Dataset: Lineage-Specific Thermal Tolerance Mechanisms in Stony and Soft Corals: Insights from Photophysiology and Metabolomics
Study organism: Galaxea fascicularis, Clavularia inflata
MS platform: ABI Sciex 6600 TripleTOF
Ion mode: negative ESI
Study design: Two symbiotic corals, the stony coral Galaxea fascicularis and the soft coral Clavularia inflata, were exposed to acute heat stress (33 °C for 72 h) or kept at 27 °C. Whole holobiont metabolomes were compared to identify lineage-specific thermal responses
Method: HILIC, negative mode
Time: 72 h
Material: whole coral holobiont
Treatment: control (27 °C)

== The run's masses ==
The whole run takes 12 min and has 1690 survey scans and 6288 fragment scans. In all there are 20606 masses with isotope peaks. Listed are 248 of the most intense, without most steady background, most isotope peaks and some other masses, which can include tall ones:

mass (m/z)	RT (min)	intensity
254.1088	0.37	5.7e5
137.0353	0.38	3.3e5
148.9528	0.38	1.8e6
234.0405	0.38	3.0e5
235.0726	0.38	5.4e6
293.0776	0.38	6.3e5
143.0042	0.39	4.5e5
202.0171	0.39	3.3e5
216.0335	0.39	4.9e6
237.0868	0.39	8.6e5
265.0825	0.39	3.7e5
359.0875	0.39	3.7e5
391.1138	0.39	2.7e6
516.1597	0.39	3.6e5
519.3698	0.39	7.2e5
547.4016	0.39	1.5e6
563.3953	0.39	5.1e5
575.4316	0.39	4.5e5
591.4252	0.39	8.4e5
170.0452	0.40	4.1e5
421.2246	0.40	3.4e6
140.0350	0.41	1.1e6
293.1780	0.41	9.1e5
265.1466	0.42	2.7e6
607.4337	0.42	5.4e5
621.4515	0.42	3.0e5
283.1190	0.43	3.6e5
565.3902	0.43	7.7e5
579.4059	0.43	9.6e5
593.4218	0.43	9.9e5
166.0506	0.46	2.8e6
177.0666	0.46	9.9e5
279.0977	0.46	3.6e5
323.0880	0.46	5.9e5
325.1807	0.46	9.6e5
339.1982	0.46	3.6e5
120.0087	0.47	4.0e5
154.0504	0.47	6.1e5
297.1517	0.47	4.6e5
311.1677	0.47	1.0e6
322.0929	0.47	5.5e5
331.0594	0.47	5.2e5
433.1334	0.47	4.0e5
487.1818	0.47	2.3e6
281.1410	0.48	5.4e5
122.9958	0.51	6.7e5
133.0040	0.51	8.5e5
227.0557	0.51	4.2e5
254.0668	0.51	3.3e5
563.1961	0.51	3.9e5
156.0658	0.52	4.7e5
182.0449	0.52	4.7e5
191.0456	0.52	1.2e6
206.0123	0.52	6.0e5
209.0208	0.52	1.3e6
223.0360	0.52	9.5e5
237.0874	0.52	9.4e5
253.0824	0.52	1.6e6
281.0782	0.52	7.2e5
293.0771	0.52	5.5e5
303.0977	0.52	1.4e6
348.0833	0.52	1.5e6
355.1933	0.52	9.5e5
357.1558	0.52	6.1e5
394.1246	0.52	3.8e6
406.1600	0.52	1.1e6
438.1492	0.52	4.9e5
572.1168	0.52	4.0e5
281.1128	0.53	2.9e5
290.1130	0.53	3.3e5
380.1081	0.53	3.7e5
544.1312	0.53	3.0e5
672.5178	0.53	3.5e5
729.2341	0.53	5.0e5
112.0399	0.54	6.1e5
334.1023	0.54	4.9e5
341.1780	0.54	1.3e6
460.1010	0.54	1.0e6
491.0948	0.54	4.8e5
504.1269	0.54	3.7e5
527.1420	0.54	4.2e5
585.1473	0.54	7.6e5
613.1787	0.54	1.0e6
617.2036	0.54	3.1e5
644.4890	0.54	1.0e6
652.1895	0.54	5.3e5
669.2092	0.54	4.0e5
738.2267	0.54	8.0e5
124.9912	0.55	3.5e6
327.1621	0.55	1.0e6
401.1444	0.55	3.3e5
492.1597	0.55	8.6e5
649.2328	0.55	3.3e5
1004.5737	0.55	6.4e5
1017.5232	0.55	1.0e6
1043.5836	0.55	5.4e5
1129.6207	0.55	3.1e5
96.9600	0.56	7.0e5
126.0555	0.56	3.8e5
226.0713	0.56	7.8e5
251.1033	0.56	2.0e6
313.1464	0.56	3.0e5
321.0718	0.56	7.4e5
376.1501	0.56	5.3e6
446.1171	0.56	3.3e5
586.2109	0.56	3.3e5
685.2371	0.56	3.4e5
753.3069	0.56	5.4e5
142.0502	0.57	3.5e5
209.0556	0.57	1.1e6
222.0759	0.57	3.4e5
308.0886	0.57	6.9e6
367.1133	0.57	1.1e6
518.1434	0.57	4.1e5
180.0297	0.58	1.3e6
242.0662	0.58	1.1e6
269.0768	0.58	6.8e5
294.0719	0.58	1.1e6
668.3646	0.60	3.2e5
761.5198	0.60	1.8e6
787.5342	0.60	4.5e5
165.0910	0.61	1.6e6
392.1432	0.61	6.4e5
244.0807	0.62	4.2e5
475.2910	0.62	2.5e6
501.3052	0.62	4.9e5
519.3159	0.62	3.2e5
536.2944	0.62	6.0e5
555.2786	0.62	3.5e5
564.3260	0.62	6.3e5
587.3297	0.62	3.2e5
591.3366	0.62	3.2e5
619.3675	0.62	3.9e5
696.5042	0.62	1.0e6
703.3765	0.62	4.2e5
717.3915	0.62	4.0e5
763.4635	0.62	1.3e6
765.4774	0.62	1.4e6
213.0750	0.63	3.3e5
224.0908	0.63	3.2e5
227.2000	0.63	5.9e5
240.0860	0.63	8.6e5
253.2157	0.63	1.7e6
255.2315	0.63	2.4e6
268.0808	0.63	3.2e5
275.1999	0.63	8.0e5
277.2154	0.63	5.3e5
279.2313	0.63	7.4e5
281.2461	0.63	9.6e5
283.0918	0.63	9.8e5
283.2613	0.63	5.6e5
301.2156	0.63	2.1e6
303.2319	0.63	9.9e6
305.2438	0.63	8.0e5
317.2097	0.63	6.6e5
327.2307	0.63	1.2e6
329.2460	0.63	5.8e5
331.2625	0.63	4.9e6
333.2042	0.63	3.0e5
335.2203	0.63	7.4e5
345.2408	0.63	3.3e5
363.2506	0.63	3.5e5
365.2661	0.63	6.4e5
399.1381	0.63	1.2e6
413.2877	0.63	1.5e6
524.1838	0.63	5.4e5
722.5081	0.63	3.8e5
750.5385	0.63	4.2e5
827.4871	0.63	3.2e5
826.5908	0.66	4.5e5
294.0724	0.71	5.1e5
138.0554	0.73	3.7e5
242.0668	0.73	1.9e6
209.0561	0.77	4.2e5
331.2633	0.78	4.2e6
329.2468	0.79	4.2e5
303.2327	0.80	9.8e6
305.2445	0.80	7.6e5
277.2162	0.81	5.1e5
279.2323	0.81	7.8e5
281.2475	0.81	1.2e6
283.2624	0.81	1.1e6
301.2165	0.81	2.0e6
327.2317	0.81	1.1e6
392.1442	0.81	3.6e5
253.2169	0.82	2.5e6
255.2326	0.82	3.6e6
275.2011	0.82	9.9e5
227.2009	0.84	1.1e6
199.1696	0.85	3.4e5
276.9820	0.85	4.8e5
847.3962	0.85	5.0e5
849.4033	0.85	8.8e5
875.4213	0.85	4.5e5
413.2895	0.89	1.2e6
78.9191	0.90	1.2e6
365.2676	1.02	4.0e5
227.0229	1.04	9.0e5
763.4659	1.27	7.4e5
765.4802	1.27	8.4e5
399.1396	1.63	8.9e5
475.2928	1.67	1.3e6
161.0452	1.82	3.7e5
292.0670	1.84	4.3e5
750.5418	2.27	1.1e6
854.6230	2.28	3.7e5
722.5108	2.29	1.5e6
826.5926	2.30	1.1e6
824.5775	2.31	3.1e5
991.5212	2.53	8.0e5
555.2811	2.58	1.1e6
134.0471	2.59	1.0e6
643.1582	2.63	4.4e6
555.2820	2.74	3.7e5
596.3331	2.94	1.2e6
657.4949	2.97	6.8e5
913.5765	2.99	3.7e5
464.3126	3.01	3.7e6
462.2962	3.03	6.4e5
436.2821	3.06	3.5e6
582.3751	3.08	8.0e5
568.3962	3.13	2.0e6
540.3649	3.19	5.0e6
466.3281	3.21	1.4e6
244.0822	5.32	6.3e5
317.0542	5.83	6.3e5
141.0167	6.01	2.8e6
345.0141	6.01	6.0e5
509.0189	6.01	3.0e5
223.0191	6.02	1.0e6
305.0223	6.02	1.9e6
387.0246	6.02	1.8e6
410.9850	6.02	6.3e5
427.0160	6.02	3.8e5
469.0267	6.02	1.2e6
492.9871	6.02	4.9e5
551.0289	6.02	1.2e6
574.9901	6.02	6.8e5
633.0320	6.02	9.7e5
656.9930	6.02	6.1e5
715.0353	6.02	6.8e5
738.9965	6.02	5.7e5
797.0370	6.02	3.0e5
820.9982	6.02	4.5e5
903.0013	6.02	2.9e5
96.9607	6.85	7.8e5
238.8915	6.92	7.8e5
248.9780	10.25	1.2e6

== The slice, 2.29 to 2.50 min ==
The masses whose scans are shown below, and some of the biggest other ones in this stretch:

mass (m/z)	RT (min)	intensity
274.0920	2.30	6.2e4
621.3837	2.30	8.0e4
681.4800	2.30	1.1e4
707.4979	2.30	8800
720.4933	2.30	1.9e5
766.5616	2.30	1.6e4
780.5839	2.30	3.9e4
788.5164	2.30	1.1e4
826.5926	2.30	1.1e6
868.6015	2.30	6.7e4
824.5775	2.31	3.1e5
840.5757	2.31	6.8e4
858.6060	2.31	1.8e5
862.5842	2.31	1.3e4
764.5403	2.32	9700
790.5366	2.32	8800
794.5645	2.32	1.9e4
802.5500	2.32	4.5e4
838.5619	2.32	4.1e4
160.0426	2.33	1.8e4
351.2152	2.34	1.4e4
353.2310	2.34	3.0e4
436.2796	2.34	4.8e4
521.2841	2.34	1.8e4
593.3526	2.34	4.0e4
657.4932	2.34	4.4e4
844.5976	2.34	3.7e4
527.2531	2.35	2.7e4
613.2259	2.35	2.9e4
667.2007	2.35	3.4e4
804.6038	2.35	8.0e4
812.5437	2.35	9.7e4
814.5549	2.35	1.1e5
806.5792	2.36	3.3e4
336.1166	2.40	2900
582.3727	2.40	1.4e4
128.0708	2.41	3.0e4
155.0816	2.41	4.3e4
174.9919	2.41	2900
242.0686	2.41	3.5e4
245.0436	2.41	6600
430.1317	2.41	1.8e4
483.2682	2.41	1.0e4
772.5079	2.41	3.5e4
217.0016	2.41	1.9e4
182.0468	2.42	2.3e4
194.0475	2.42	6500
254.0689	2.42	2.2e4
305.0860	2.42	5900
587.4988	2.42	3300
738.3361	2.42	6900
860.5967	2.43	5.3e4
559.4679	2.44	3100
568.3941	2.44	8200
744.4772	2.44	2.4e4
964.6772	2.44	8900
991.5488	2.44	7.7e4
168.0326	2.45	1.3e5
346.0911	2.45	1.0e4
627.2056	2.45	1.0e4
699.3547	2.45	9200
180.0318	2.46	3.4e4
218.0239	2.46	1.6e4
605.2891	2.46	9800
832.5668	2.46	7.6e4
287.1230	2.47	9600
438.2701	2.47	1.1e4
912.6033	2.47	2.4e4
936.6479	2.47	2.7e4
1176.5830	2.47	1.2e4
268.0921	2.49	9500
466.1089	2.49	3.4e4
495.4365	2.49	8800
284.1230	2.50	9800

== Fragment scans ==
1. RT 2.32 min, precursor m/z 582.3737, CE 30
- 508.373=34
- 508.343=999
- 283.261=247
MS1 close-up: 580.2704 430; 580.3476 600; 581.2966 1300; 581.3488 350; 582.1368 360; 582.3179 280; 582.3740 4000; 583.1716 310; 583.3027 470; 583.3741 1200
Probably LPC 18:0, C26H54NO7P, as [M+CH3COO]-. Confidence 0.80.
Annotated peaks:
283.261 C18H35O2-

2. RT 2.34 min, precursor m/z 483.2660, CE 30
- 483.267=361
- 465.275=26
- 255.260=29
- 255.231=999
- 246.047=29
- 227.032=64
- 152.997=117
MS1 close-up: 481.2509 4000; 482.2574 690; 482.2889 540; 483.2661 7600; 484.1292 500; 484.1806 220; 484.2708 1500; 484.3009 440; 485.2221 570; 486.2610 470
Tentatively the lipid LPG 16:0 (C22H45O9P, [M-H]-). Confidence 0.64.
Annotated peaks:
152.997 C3H6O5P-
227.032 C6H12O7P-
255.231 C16H31O2-
483.267 C22H44O9P- precursor

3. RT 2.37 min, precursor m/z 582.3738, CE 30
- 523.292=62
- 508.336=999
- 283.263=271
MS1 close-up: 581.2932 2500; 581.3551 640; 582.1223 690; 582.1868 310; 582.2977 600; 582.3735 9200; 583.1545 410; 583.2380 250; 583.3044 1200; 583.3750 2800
Probably LPC 18:0, C26H54NO7P, as [M+CH3COO]-. Confidence 0.80.
Annotated peaks:
283.263 C18H35O2-
508.336 C25H51NO7P- (loss of C3H6O2)

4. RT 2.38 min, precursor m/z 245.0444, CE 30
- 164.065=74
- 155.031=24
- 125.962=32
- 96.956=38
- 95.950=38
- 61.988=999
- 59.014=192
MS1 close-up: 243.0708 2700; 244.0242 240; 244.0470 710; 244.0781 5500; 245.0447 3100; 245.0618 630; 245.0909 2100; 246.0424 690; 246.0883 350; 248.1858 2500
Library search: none. Tentative formulas, best first: C8H10ClN4O3-, score 0.13. Small ions: 59.014 C2H3O2-.

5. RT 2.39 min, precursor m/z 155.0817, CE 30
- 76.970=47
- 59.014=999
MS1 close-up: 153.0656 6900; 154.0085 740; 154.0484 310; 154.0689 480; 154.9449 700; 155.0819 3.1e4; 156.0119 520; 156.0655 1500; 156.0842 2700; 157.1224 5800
The ion is C7H11N2O2-. Confidence 0.97.
Annotated peaks:
59.014 C2H3O2- (loss of C5H8N2)

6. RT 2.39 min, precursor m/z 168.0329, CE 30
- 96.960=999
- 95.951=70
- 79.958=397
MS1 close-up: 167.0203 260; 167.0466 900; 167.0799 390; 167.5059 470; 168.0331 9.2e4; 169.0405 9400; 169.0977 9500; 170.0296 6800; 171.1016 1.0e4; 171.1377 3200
Likely formula C4H11NO4S ([M-H]-, ion C4H10NO4S-). Confidence 1.00. Likely class: Organic sulfuric acids and derivatives.
Annotated peaks:
96.960 HO4S- (loss of C4H9N)
Ranked candidates for C4H11NO4S [M-H]-:
0.18 [2-(dimethylamino)ethoxy]sulfonic acid, CN(C)CCOS(=O)(=O)O
0.07 2-(ethylamino)ethyl hydrogen sulfate, CCNCCOS(=O)(=O)O
0.03 (2-amino-2-methylpropyl) hydrogen sulfate, CC(C)(N)COS(=O)(=O)O
0.72 none of these

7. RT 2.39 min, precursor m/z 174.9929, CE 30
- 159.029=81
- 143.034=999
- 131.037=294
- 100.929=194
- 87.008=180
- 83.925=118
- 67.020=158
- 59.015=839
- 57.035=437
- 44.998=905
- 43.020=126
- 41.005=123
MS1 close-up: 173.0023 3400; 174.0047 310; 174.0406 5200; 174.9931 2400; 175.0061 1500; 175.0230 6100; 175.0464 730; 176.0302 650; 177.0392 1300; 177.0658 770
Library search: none. No formula scored well. Small ions: 59.015 C2H3O2-, 43.020 C2H3O-, 41.005 C2HO-. The spectrum may be mixed.

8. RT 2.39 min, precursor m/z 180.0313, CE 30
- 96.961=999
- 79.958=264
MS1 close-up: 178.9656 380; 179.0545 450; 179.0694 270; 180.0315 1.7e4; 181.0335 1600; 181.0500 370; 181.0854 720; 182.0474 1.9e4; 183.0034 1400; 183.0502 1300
Tentative composition C5H10NO4S-. A better scan would help confirm this. Confidence 0.70.
Annotated peaks:
96.961 HO4S- (loss of C5H9N)

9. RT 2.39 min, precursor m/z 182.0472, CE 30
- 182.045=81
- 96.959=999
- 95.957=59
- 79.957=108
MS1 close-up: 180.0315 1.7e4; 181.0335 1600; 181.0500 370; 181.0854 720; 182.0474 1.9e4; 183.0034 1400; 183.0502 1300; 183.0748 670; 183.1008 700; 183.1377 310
Tentative composition C5H12NO4S-. Confidence 0.68.
Annotated peaks:
96.959 HO4S- (loss of C5H11N)

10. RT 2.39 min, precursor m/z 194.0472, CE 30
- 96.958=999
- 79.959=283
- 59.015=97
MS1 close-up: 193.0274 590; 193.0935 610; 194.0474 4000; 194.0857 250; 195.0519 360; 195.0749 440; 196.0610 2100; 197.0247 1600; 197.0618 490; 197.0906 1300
Tentative composition C6H12NO4S-. A better scan would help confirm this. Confidence 0.70.
Annotated peaks:
59.015 C2H3O2-
96.958 HO4S- (loss of C6H11N)

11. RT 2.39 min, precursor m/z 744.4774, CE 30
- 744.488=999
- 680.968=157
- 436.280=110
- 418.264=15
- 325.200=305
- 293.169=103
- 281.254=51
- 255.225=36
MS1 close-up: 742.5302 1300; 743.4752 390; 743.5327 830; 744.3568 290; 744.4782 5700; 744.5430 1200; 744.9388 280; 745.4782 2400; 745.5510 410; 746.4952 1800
Tentative composition C39H71NO10P-. A better scan would help confirm this. Confidence 0.84.
Annotated peaks:
436.280 C21H43NO6P-
744.488 C39H71NO10P- precursor
Ranked candidates for C39H72NO10P [M-H]-:
0.27 CCCCCCCCCCCCCCC=COC(COC(=O)CC=CCC1C(O)CC(O)C1C=CC(O)CCCCC)COP(=O)(O)OCCN
0.06 CCCCCCCCCCCCCCC=COCC(COP(=O)(O)OCCN)OC(=O)CC=CCC1C(O)CC(O)C1C=CC(O)CCCCC
0.67 none of these

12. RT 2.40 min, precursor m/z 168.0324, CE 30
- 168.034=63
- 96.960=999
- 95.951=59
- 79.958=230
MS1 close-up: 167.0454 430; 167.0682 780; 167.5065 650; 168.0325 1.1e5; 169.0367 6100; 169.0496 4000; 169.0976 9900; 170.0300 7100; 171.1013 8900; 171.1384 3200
Likely formula C4H11NO4S ([M-H]-, ion C4H10NO4S-). Confidence 1.00. Likely class: Organic sulfuric acids and derivatives.
Annotated peaks:
96.960 HO4S- (loss of C4H9N)
168.034 C4H10NO4S- precursor
Ranked candidates for C4H11NO4S [M-H]-:
0.18 [2-(dimethylamino)ethoxy]sulfonic acid, CN(C)CCOS(=O)(=O)O
0.07 2-(ethylamino)ethyl hydrogen sulfate, CCNCCOS(=O)(=O)O
0.03 (2-amino-2-methylpropyl) hydrogen sulfate, CC(C)(N)COS(=O)(=O)O
0.72 none of these

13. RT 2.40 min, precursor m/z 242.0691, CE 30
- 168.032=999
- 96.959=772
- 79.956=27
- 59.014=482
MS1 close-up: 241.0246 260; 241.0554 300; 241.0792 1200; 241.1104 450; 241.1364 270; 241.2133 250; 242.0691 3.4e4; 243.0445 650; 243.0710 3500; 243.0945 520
Likely formula C5H13NO4S ([M+CH3COO]-, ion C7H16NO6S-). This ion alone may not settle the call. Confidence 0.77.
Annotated peaks:
59.014 C2H3O2-
96.959 HO4S-
168.032 C4H10NO4S- (loss of C3H6O2)

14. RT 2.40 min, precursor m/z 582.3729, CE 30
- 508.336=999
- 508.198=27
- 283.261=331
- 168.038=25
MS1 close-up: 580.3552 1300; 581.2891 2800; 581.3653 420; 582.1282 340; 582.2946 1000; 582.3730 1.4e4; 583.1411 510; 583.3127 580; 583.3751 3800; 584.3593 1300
Probably LPC 18:0, C26H54NO7P, as [M+CH3COO]-. Confidence 0.80.
Annotated peaks:
283.261 C18H35O2-
508.336 C25H51NO7P- (loss of C3H6O2)

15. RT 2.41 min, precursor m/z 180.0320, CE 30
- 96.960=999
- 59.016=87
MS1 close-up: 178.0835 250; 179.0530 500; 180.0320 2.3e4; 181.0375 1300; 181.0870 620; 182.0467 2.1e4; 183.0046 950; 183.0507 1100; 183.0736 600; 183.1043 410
Tentative composition C5H10NO4S-. A better scan would help confirm this. Confidence 0.70.
Annotated peaks:
96.960 HO4S- (loss of C5H9N)

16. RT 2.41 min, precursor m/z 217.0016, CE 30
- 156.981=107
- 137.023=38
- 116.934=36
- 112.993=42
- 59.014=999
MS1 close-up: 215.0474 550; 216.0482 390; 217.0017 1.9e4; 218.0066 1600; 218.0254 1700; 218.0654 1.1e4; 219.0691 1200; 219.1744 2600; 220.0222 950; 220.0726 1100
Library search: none. Tentative formulas, best first: C4H11O6P2-, score 0.14; C5H5N4O4S-, score 0.14. Mass differences fit C2H4O2 to 156.981. Small ions: 59.014 C2H3O2-.

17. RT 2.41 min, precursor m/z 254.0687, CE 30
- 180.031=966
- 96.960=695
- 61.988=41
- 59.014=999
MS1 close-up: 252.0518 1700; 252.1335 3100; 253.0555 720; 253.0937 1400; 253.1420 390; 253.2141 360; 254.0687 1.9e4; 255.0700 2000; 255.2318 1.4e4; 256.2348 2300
Tentative composition C8H16NO6S-. This ion alone may not settle the call. Confidence 0.51.
Annotated peaks:
59.014 C2H3O2-
96.960 HO4S-

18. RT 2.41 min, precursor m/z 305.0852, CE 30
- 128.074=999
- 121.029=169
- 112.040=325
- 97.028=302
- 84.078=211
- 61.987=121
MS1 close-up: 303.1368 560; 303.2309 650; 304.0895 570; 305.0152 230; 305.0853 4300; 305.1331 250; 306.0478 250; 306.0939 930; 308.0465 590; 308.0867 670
Tentative composition C12H17O9-. A better scan would help confirm this. Much of the strong signal is not assigned to this ion.

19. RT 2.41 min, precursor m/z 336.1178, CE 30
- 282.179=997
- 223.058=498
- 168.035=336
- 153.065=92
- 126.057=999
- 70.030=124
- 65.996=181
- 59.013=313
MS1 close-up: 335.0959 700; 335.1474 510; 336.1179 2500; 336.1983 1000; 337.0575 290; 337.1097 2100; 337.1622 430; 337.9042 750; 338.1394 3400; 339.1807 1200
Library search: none. No formula scored well. Small ions: 70.030 C3H4NO-, 59.013 C2H3O2-.

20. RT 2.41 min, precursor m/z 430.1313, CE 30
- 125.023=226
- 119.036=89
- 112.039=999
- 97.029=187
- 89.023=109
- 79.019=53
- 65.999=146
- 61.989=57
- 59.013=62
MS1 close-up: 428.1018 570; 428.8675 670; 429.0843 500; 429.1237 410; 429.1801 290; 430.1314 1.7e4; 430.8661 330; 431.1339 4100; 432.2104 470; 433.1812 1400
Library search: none. Tentative formulas, best first: C18H24NO11-, score 0.50; C25H20NO6-, score 0.15; C22H24NO6S-, score 0.15. If right, neutral C18H25NO11, [M-H]-. Assuming C18H24NO11-: fragments: 125.023 C6H5O3-, 119.036 C4H7O4-, 112.039 C5H6NO2-, 97.029 C5H5O2-, 89.023 C3H5O3-, 79.019 C5H3O-, 65.999 C3NO-, 59.013 C2H3O2-.

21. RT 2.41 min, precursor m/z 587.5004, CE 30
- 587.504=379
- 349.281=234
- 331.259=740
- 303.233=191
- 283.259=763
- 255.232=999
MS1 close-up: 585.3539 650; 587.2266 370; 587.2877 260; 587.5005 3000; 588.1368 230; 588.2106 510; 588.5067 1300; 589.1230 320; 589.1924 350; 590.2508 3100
Tentative composition C38H67O4-. A better scan would help confirm this. Much of the strong signal is not assigned to this ion.

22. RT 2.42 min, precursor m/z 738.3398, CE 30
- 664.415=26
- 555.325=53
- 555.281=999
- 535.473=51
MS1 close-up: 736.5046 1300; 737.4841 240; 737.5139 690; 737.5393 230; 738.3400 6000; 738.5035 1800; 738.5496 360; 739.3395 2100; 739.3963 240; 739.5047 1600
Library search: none. Tentative formulas, best first: C47H48NO7-, score 0.36.

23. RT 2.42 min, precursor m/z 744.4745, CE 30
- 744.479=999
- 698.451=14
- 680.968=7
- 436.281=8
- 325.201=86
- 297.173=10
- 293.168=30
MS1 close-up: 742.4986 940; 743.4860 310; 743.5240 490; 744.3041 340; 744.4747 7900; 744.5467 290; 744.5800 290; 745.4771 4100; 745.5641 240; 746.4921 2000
[M-H]- of C39H72NO10P; a weak lead is CCCCCCCCCCCCCCC=COCC(COP(=O)(O)OCCN)OC(=O)CC=CCC1C(O)CC(O)C1C=CC(O)CCCCC or something close to it. Confidence 0.50. Likely class: Glycerophospholipids.
Annotated peaks:
325.201 C18H29O5-
436.281 C21H43NO6P-
744.479 C39H71NO10P- precursor
Ranked candidates for C39H72NO10P [M-H]-:
0.40 CCCCCCCCCCCCCCC=COCC(COP(=O)(O)OCCN)OC(=O)CC=CCC1C(O)CC(O)C1C=CC(O)CCCCC
0.37 CCCCCCCCCCCCCCC=COC(COC(=O)CC=CCC1C(O)CC(O)C1C=CC(O)CCCCC)COP(=O)(O)OCCN
0.23 none of these

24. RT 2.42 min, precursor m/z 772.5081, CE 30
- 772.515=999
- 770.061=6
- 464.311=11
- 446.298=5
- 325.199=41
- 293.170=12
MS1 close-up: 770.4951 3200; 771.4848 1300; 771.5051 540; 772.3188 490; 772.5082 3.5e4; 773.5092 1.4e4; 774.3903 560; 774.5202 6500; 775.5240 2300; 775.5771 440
[M-H]- of C41H76NO10P; a weak lead is CCCCCCCCCCCCCCCCC=COCC(COP(=O)(O)OCCN)OC(=O)CC=CCC1C(O)CC(O)C1C=CC(O)CCCCC or something close to it. Confidence 0.51. Likely class: Glycerophospholipids.
Annotated peaks:
446.298 C23H45NO5P-
464.311 C23H47NO6P-
772.515 C41H75NO10P- precursor
Ranked candidates for C41H76NO10P [M-H]-:
0.39 CCCCCCCCCCCCCCCCC=COCC(COP(=O)(O)OCCN)OC(=O)CC=CCC1C(O)CC(O)C1C=CC(O)CCCCC
0.27 CCCCCCCCCCCCCCCCC=COC(COC(=O)CC=CCC1C(O)CC(O)C1C=CC(O)CCCCC)COP(=O)(O)OCCN
0.34 none of these

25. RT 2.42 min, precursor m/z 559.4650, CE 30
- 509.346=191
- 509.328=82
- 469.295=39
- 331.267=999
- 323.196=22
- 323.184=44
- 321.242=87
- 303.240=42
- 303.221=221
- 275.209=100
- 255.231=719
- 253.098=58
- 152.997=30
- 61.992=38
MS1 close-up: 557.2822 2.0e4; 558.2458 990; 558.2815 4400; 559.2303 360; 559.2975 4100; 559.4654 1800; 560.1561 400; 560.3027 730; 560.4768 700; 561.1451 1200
Likely formula C36H64O4 ([M-H]-, ion C36H63O4-). A better scan would help confirm this. Confidence 0.91. The spectrum may be mixed.
Annotated peaks:
255.231 C16H31O2-
321.242 C20H33O3-
331.267 C22H35O2-
Ranked candidates for C36H64O4 [M-H]-:
0.20 10-hexadecanoyloxyicosa-11,14,17-trienoic acid, CCC=CCC=CCC=CC(CCCCCCCCC(=O)O)OC(=O)CCCCCCCCCCCCCCC
0.03 CCCCCCCCCCCCCCCC(=O)OCC1(C)CCCC2(C)C(CCC(C)CC(=O)O)C(C)=CCC12 (in silico)
0.77 none of these

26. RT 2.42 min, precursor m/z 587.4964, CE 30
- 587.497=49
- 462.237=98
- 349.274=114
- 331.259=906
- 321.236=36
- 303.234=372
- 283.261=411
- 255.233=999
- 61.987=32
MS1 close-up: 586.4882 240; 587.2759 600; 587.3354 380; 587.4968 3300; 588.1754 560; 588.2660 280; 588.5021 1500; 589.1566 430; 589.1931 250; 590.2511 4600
The ion is C38H67O4-. Confidence 0.98.
Annotated peaks:
255.233 C16H31O2-
283.261 C18H35O2-
303.234 C20H31O2-
349.274 C22H37O3-
587.497 C38H67O4- precursor

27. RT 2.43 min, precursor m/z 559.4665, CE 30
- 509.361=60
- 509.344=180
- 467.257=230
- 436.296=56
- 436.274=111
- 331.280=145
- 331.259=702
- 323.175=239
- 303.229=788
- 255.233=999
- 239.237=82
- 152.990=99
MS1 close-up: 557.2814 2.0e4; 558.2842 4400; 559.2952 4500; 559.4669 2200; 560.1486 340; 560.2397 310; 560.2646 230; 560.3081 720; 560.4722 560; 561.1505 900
Likely formula C36H64O4 ([M-H]-, ion C36H63O4-). A better scan would help confirm this. Confidence 0.90. The spectrum may be mixed.
Annotated peaks:
239.237 C16H31O-
255.233 C16H31O2-
303.229 C20H31O2-
Ranked candidates for C36H64O4 [M-H]-:
0.18 10-hexadecanoyloxyicosa-11,14,17-trienoic acid, CCC=CCC=CCC=CC(CCCCCCCCC(=O)O)OC(=O)CCCCCCCCCCCCCCC
0.82 none of these

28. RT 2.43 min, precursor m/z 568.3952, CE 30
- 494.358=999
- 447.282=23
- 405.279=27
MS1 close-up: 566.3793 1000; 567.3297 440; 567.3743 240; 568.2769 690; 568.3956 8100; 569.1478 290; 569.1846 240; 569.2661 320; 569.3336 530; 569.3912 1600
Likely formula C26H56NO6P ([M+CH3COO]-, ion C28H59NO8P-). Confidence 0.75. Likely class: Glycerophospholipids. A better scan would help confirm this.
Annotated peaks:
494.358 C25H53NO6P- (loss of C3H6O2)

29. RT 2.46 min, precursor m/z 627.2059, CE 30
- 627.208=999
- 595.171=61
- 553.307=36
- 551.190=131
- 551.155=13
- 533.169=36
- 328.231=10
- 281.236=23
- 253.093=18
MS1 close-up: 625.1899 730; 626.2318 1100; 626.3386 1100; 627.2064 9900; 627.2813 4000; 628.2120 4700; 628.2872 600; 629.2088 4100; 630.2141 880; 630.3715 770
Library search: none. Tentative formulas, best first: C27H35N2O15-, score 0.08.

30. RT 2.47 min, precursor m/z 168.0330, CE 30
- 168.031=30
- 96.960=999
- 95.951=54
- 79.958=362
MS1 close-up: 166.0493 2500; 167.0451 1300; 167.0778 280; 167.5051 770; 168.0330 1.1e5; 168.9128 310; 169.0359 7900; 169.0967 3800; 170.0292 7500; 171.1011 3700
Likely formula C4H11NO4S ([M-H]-, ion C4H10NO4S-). Confidence 1.00. Likely class: Organic sulfuric acids and derivatives.
Annotated peaks:
96.960 HO4S- (loss of C4H9N)
Ranked candidates for C4H11NO4S [M-H]-:
0.18 [2-(dimethylamino)ethoxy]sulfonic acid, CN(C)CCOS(=O)(=O)O
0.07 2-(ethylamino)ethyl hydrogen sulfate, CCNCCOS(=O)(=O)O
0.03 (2-amino-2-methylpropyl) hydrogen sulfate, CC(C)(N)COS(=O)(=O)O
0.72 none of these

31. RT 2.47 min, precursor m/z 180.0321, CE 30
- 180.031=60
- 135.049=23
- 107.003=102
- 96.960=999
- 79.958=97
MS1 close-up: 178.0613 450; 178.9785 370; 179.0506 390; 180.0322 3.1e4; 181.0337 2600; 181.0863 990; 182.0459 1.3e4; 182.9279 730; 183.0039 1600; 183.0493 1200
Tentative composition C5H10NO4S-. Confidence 0.52.
Annotated peaks:
96.960 HO4S- (loss of C5H9N)
Ranked candidates for C5H11NO4S [M-H]-:
0.16 3-methyliminobutyl hydrogen sulfate, CN=C(C)CCOS(=O)(=O)O
0.84 none of these

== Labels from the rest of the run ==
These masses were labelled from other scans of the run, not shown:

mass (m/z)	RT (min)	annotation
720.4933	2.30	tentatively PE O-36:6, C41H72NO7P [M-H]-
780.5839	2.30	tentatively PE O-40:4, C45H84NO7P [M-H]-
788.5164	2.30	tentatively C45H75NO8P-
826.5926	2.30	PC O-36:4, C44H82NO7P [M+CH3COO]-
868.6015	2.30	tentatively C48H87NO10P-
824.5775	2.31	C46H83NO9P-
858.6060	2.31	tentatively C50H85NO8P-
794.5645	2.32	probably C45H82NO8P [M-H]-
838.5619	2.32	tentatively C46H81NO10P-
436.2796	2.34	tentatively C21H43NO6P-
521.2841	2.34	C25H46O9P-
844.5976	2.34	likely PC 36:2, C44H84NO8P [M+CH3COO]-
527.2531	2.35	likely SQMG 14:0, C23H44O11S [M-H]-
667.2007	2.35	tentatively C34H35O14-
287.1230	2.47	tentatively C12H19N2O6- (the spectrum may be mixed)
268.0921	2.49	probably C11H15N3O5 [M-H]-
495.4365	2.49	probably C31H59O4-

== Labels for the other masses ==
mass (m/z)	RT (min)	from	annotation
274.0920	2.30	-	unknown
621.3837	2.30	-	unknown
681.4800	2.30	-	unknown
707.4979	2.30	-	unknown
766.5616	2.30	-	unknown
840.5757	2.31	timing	probably [M+HCOO]- of the molecule that gives 794.5645 (C45H82NO8P)
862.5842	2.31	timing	probably [M-H+CH3COONa]- of the molecule that gives 780.5839 (tentatively PE O-40:4)
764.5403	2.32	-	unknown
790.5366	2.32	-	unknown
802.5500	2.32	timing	probably [M+Cl]- of the molecule that gives 826.5926 (PC O-36:4)
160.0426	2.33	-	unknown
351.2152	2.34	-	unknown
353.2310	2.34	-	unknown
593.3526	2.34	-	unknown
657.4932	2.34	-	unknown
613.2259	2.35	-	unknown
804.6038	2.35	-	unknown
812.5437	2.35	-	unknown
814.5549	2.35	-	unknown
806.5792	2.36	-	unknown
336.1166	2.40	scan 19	unknown
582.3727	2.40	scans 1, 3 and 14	likely LPC 18:0, C26H54NO7P [M+CH3COO]-
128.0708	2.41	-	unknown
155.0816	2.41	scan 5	C7H11N2O2-
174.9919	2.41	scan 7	unknown
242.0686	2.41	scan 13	probably C5H13NO4S [M+CH3COO]-
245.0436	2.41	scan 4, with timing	probably [M+NO3]- of the molecule that gives 242.0686 (C5H13NO4S)
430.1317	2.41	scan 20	unknown
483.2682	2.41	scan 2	tentatively LPG 16:0, C22H45O9P [M-H]-
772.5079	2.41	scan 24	tentatively CCCCCCCCCCCCCCCCC=COCC(COP(=O)(O)OCCN)OC(=O)CC=CCC1C(O)CC(O)C1C=CC(O)CCCCC or an isomer, C41H76NO10P [M-H]-
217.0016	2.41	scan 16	unknown
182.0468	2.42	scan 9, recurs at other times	tentatively C5H12NO4S- (perhaps background, or a peak's tail)
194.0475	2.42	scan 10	tentatively C6H12NO4S-
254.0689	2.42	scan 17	tentatively C8H16NO6S-
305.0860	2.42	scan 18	tentatively C12H17O9- (the spectrum may be mixed)
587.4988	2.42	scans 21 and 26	tentatively C38H67O4- (the spectrum may be mixed)
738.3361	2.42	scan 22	unknown
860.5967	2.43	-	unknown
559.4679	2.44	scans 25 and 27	probably C36H64O4 [M-H]- (the spectrum may be mixed)
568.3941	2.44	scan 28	probably C26H56NO6P [M+CH3COO]-
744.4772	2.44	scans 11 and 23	tentatively CCCCCCCCCCCCCCC=COCC(COP(=O)(O)OCCN)OC(=O)CC=CCC1C(O)CC(O)C1C=CC(O)CCCCC or an isomer, C39H72NO10P [M-H]-
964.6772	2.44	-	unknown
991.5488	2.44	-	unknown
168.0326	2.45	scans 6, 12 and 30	probably C4H11NO4S [M-H]-
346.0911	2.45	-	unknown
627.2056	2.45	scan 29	unknown
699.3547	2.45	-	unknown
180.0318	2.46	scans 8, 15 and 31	tentatively C5H10NO4S-
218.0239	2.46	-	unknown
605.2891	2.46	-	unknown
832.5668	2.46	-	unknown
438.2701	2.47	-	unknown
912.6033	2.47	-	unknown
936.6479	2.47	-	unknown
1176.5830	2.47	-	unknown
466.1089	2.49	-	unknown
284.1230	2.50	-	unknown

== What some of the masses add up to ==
- At 2.30 min, 2 masses probably come from one molecule, PC O-36:4 (C44H82NO7P): 826.5926 [M+CH3COO]- and 802.5500 [M+Cl]-.
- At 2.30 min, 2 masses probably come from one molecule, tentatively PE O-40:4 (C45H84NO7P): 780.5839 [M-H]- and 862.5842 [M-H+CH3COONa]-.
- At 2.32 min, 2 masses probably come from one molecule, C45H82NO8P: 794.5645 [M-H]- and 840.5757 [M+HCOO]-.
- At 2.41 min, 2 masses probably come from one molecule, C5H13NO4S: 242.0686 [M+CH3COO]- and 245.0436 [M+NO3]-.